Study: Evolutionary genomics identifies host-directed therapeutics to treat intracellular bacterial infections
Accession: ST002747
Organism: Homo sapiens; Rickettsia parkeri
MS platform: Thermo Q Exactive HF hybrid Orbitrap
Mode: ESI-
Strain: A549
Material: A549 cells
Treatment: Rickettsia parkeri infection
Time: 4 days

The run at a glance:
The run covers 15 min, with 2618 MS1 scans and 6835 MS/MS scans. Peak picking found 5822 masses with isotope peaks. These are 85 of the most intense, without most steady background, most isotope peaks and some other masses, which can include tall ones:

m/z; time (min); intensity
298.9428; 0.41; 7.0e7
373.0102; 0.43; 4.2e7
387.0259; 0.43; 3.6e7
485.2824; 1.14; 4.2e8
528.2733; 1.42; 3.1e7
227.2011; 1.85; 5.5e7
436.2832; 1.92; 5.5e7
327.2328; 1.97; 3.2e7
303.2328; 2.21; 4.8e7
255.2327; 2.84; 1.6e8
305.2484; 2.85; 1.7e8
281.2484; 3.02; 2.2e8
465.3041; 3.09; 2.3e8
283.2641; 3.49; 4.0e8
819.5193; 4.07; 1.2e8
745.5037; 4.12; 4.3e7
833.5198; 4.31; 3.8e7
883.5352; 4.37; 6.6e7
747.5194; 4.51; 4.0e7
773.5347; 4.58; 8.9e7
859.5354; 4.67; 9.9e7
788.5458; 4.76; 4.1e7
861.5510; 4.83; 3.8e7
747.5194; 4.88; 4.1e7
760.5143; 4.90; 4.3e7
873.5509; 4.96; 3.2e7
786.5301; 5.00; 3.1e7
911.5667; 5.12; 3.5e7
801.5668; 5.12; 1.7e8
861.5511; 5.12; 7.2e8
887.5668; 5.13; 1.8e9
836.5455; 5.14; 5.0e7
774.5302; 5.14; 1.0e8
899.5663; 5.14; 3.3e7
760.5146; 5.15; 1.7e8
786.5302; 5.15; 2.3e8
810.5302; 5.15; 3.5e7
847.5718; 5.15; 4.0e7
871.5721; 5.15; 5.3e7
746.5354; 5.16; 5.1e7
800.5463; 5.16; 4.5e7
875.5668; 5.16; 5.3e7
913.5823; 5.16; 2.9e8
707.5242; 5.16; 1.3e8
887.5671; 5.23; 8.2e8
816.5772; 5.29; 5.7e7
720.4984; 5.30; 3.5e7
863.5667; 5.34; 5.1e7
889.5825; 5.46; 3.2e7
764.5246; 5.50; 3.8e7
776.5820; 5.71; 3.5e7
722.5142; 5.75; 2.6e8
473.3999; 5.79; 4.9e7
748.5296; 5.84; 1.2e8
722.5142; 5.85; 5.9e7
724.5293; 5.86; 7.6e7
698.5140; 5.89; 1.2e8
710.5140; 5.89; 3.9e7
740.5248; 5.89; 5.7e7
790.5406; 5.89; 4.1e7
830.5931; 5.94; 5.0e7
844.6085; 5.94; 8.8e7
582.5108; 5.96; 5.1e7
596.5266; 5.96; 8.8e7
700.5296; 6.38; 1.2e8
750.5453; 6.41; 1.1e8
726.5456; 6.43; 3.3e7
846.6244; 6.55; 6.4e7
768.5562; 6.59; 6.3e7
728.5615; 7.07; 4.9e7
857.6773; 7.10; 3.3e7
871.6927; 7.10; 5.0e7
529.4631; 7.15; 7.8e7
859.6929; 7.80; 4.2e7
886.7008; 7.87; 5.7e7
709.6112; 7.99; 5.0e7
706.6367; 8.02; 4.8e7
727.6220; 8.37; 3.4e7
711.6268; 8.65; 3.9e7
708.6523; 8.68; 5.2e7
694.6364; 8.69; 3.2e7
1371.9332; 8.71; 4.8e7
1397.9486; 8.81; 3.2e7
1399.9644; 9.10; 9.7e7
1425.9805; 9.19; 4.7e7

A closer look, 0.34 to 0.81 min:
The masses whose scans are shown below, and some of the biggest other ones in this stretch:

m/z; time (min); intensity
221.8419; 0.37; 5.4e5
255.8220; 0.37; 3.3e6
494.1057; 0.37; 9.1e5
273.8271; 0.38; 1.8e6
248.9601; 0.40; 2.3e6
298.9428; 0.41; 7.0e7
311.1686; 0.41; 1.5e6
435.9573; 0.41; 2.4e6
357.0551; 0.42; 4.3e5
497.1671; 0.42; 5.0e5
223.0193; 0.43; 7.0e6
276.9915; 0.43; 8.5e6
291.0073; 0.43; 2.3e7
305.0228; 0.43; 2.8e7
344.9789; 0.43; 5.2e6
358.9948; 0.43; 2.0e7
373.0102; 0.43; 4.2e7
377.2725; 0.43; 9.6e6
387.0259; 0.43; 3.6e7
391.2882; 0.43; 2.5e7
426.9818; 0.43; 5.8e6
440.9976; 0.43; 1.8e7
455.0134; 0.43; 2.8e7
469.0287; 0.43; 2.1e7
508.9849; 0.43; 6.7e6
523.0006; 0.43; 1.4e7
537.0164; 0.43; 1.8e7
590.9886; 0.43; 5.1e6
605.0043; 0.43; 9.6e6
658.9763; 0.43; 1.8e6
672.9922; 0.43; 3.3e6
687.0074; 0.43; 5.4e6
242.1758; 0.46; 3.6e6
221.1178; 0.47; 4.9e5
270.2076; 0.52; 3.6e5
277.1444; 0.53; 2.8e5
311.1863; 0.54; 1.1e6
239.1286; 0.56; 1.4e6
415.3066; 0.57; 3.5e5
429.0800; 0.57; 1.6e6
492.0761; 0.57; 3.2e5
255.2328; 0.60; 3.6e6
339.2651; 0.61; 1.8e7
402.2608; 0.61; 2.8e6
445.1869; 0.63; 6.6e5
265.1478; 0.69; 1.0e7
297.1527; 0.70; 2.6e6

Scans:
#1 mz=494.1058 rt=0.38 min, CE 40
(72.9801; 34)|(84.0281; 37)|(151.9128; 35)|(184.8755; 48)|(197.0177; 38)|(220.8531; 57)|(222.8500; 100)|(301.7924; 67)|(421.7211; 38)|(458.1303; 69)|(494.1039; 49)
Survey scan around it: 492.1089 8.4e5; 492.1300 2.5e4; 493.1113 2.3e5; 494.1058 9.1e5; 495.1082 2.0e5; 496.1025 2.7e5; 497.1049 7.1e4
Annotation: Reads as inorganic or metal-containing ion.

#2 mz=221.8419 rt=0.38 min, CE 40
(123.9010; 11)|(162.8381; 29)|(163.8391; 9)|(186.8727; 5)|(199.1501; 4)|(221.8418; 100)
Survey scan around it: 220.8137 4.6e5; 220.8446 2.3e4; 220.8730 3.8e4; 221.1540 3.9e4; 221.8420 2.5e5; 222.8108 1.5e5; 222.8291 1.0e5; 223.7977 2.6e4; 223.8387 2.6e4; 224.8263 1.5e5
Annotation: Reads as inorganic or metal-containing ion.

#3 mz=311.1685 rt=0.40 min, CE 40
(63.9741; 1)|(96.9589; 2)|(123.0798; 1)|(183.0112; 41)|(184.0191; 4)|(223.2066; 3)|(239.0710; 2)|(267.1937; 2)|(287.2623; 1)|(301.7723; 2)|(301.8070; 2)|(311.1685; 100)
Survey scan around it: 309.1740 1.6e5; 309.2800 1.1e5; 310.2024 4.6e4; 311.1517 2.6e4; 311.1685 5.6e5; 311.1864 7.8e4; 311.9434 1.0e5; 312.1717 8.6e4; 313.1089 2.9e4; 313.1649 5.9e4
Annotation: Likely formula C17H28O3S ([M-H]-, ion C17H27O3S-). Class: Benzene and substituted derivatives. A better scan would help confirm this.
Chance of each structure for C17H28O3S [M-H]-: 4-undecan-3-ylbenzenesulfonic acid, CCCCCCCCC(CC)c1ccc(S(=O)(=O)O)cc1: 12% | 4-undecan-6-ylbenzenesulfonic acid, CCCCCC(CCCCC)c1ccc(S(=O)(=O)O)cc1: 10% | C11-LAS, CCCCCCC(CCCC)c1ccc(S(=O)(=O)O)cc1: 6% | 4-undecan-2-ylbenzenesulfonic acid, CCCCCCCCCC(C)c1ccc(S(=O)(=O)O)cc1: 6% | not listed: 66%
Assigned peaks: m/z 311.1685 C17H27O3S- precursor | m/z 223.2066 C15H27O- (loss of C2O2S) | m/z 184.0191 C8H8O3S-• | m/z 183.0112 C8H7O3S-

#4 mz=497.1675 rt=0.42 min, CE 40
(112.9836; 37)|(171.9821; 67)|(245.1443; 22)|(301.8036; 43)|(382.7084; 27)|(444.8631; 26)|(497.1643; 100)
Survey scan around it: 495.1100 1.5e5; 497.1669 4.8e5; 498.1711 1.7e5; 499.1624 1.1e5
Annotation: Ion formula probably C24H33O7S2-. A better scan would help confirm this.

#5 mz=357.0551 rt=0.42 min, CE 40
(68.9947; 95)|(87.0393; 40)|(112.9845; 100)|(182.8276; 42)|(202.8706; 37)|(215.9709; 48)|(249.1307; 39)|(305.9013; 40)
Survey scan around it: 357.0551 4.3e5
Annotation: Reads as inorganic or metal-containing ion.

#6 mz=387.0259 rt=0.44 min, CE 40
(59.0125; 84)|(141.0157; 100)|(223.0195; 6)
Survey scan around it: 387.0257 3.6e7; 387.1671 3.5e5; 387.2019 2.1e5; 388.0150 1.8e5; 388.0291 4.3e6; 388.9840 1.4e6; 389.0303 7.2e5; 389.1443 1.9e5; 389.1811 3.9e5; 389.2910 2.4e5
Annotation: Probably not a sample metabolite as such: salt cluster ion, C10H15O10Na4-.

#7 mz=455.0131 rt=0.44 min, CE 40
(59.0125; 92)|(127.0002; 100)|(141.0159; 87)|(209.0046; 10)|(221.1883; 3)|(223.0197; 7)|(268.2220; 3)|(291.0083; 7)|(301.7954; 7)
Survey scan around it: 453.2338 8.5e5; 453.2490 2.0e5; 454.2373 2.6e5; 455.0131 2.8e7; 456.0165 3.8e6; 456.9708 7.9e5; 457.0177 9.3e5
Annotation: Tentative formulas, best first: C19H11N4O6S2-, score 0.15. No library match.

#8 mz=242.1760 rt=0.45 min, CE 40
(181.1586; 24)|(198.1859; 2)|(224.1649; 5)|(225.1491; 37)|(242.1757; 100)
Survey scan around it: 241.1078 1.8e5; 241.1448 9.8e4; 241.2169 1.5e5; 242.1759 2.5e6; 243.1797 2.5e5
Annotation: Likely formula C13H25NO3 ([M-H]-, ion C13H24NO3-). Class: Fatty Acyls.
Chance of each structure for C13H25NO3 [M-H]-: 13-amino-13-oxotridecanoic acid, NC(=O)CCCCCCCCCCCC(=O)O (in silico): 17% | not listed: 83%
Assigned peaks: m/z 242.1757 C13H24NO3- precursor | m/z 225.1491 C13H21O3- (loss of NH3) | m/z 224.1649 C13H22NO2- (loss of H2O) | m/z 198.1859 C12H24NO- (loss of CO2) | m/z 181.1586 C12H21O- (loss of CH3NO2)

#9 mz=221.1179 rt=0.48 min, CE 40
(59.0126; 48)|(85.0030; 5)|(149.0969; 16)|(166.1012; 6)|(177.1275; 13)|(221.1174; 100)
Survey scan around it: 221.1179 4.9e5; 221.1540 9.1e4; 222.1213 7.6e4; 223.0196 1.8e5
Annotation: Likely formula C13H18O3 ([M-H]-, ion C13H17O3-).

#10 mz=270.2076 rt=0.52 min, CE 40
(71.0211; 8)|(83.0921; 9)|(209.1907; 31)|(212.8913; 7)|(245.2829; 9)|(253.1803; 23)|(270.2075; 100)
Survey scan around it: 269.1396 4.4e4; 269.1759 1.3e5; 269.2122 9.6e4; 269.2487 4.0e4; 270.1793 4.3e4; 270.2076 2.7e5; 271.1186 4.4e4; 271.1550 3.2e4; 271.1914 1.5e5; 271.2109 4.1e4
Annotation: Ion formula probably C15H28NO3-.
Assigned peaks: m/z 270.2075 C15H28NO3- precursor | m/z 253.1803 C15H25O3- (loss of NH3) | m/z 209.1907 C14H25O- (loss of CH3NO2)

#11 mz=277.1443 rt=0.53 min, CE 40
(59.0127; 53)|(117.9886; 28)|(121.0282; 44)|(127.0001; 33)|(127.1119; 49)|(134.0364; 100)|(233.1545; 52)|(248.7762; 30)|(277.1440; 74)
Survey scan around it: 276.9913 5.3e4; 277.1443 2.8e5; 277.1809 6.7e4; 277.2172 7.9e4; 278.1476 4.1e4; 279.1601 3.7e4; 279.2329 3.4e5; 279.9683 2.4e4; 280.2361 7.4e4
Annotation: Likely formula C16H22O4 ([M-H]-, ion C16H21O4-). Class: Benzene and substituted derivatives. A better scan would help confirm this.
Chance of each structure for C16H22O4 [M-H]-: MEHP, CCCCC(CC)COC(=O)c1ccccc1C(=O)O: 29% | Octyl hydrogen phthalate, CCCCCCCCOC(=O)c1ccccc1C(=O)O: 6% | Dibutyl phthalate, CCCCOC(=O)c1ccccc1C(=O)OCCCC: 5% | 2-(2-methylheptoxycarbonyl)benzoic acid, CCCCCC(C)COC(=O)c1ccccc1C(=O)O: 3% | not listed: 57%
Assigned peaks: m/z 277.1440 C16H21O4- precursor | m/z 233.1545 C15H21O2- (loss of CO2) | m/z 134.0364 C8H6O2-• | m/z 127.1119 C8H15O-

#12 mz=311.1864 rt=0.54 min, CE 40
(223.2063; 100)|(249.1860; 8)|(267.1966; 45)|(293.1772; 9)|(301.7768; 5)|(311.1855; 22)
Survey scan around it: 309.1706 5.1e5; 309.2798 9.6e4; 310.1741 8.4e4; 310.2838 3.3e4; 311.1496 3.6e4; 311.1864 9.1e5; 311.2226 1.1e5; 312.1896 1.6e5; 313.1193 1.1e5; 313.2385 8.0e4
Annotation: Likely formula C17H28O5 ([M-H]-, ion C17H27O5-).
Chance of each structure for C17H28O5 [M-H]-: COC(C)(C)CCCC(C)CC=C(C(=O)O)C(C)=CC(=O)O: 26% | 11-(2-hydroxy-3,4-dimethyl-5-oxofuran-2-yl)undecanoic acid, CC1=C(C)C(O)(CCCCCCCCCCC(=O)O)OC1=O: 5% | not listed: 69%
Assigned peaks: m/z 311.1855 C17H27O5- precursor | m/z 267.1966 C16H27O3- (loss of CO2) | m/z 249.1860 C16H25O2- (loss of CH2O3) | m/z 223.2063 C15H27O- (loss of C2O4)

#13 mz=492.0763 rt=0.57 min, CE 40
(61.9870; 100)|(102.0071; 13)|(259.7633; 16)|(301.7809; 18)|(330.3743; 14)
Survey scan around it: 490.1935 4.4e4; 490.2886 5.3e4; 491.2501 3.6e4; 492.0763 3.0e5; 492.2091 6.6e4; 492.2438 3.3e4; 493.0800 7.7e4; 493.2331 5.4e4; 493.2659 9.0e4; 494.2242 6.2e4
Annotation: Reads as inorganic or metal-containing ion.

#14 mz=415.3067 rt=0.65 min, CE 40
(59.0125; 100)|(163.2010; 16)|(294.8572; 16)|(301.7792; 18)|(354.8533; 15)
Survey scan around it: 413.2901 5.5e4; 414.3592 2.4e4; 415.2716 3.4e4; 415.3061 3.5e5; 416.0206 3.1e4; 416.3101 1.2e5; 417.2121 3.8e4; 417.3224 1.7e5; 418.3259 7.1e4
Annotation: Ion formula probably C23H43O6-. A better scan would help confirm this.

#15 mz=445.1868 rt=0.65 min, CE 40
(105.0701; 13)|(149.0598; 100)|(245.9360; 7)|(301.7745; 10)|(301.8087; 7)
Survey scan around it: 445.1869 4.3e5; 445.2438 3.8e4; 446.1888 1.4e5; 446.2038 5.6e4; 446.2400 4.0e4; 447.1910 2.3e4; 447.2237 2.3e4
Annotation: Ion formula C24H29O8-; adduct and structure open. A better scan would help confirm this.
Assigned peaks: m/z 149.0598 C9H9O2- | m/z 105.0701 C8H9-

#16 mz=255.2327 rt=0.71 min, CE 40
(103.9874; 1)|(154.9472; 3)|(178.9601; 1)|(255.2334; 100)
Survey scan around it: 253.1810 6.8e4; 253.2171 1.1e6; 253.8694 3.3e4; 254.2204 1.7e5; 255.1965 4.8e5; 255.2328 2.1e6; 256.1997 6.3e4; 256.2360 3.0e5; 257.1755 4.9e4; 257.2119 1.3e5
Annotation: Ion formula probably C16H31O2-. A better scan would help confirm this.

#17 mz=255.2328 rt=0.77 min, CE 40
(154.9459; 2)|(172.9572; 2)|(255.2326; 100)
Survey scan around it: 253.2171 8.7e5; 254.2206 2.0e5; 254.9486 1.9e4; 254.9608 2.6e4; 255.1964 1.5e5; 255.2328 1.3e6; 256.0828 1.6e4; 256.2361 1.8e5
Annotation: Likely formula C16H32O2 ([M-H]-, ion C16H31O2-).

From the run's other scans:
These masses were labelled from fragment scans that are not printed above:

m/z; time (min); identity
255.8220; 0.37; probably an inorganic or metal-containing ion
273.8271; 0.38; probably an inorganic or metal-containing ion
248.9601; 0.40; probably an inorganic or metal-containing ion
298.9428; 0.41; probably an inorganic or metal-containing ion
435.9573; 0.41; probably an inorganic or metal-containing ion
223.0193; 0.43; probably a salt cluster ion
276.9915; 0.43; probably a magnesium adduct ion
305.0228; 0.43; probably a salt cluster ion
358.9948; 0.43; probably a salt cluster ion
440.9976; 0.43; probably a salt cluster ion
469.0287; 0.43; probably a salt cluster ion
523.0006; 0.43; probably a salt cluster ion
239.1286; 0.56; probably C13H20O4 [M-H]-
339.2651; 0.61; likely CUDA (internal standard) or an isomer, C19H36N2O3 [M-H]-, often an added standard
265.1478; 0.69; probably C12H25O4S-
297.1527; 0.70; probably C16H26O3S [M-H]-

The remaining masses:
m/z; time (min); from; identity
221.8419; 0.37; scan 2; probably an inorganic or metal-containing ion
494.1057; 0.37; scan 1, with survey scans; probably an isotope peak of 492.1089
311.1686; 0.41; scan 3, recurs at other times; probably C17H28O3S [M-H]- (perhaps background, or a peak's tail)
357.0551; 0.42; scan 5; probably an inorganic or metal-containing ion
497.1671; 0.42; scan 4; tentatively C24H33O7S2-
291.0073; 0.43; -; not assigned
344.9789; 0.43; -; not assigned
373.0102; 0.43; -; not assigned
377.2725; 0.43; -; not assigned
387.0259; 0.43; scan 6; probably a salt cluster ion
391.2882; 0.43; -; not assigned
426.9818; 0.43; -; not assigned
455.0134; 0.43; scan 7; not assigned
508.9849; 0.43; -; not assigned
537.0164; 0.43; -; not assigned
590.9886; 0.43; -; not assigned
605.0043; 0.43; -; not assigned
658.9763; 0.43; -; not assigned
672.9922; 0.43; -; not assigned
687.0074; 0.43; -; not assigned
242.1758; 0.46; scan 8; probably C13H25NO3 [M-H]-
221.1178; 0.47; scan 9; probably C13H18O3 [M-H]-
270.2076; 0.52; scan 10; tentatively C15H28NO3-
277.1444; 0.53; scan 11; probably C16H22O4 [M-H]-
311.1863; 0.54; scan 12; probably C17H28O5 [M-H]-
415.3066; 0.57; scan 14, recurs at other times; tentatively C23H43O6- (perhaps background, or a peak's tail)
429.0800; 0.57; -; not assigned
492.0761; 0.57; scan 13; probably an inorganic or metal-containing ion
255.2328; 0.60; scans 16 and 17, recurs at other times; probably C16H32O2 [M-H]- (perhaps background, or a peak's tail)
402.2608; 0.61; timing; probably [M+NO3]- of the molecule that gives 339.2651 (likely CUDA (internal standard) or an isomer), often an added standard
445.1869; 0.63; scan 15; probably C24H29O8-

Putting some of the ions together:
- At 0.61 min, 2 masses probably come from one molecule, likely CUDA (internal standard) or an isomer (C19H36N2O3), often an added standard: 339.2651 [M-H]- and 402.2608 [M+NO3]-.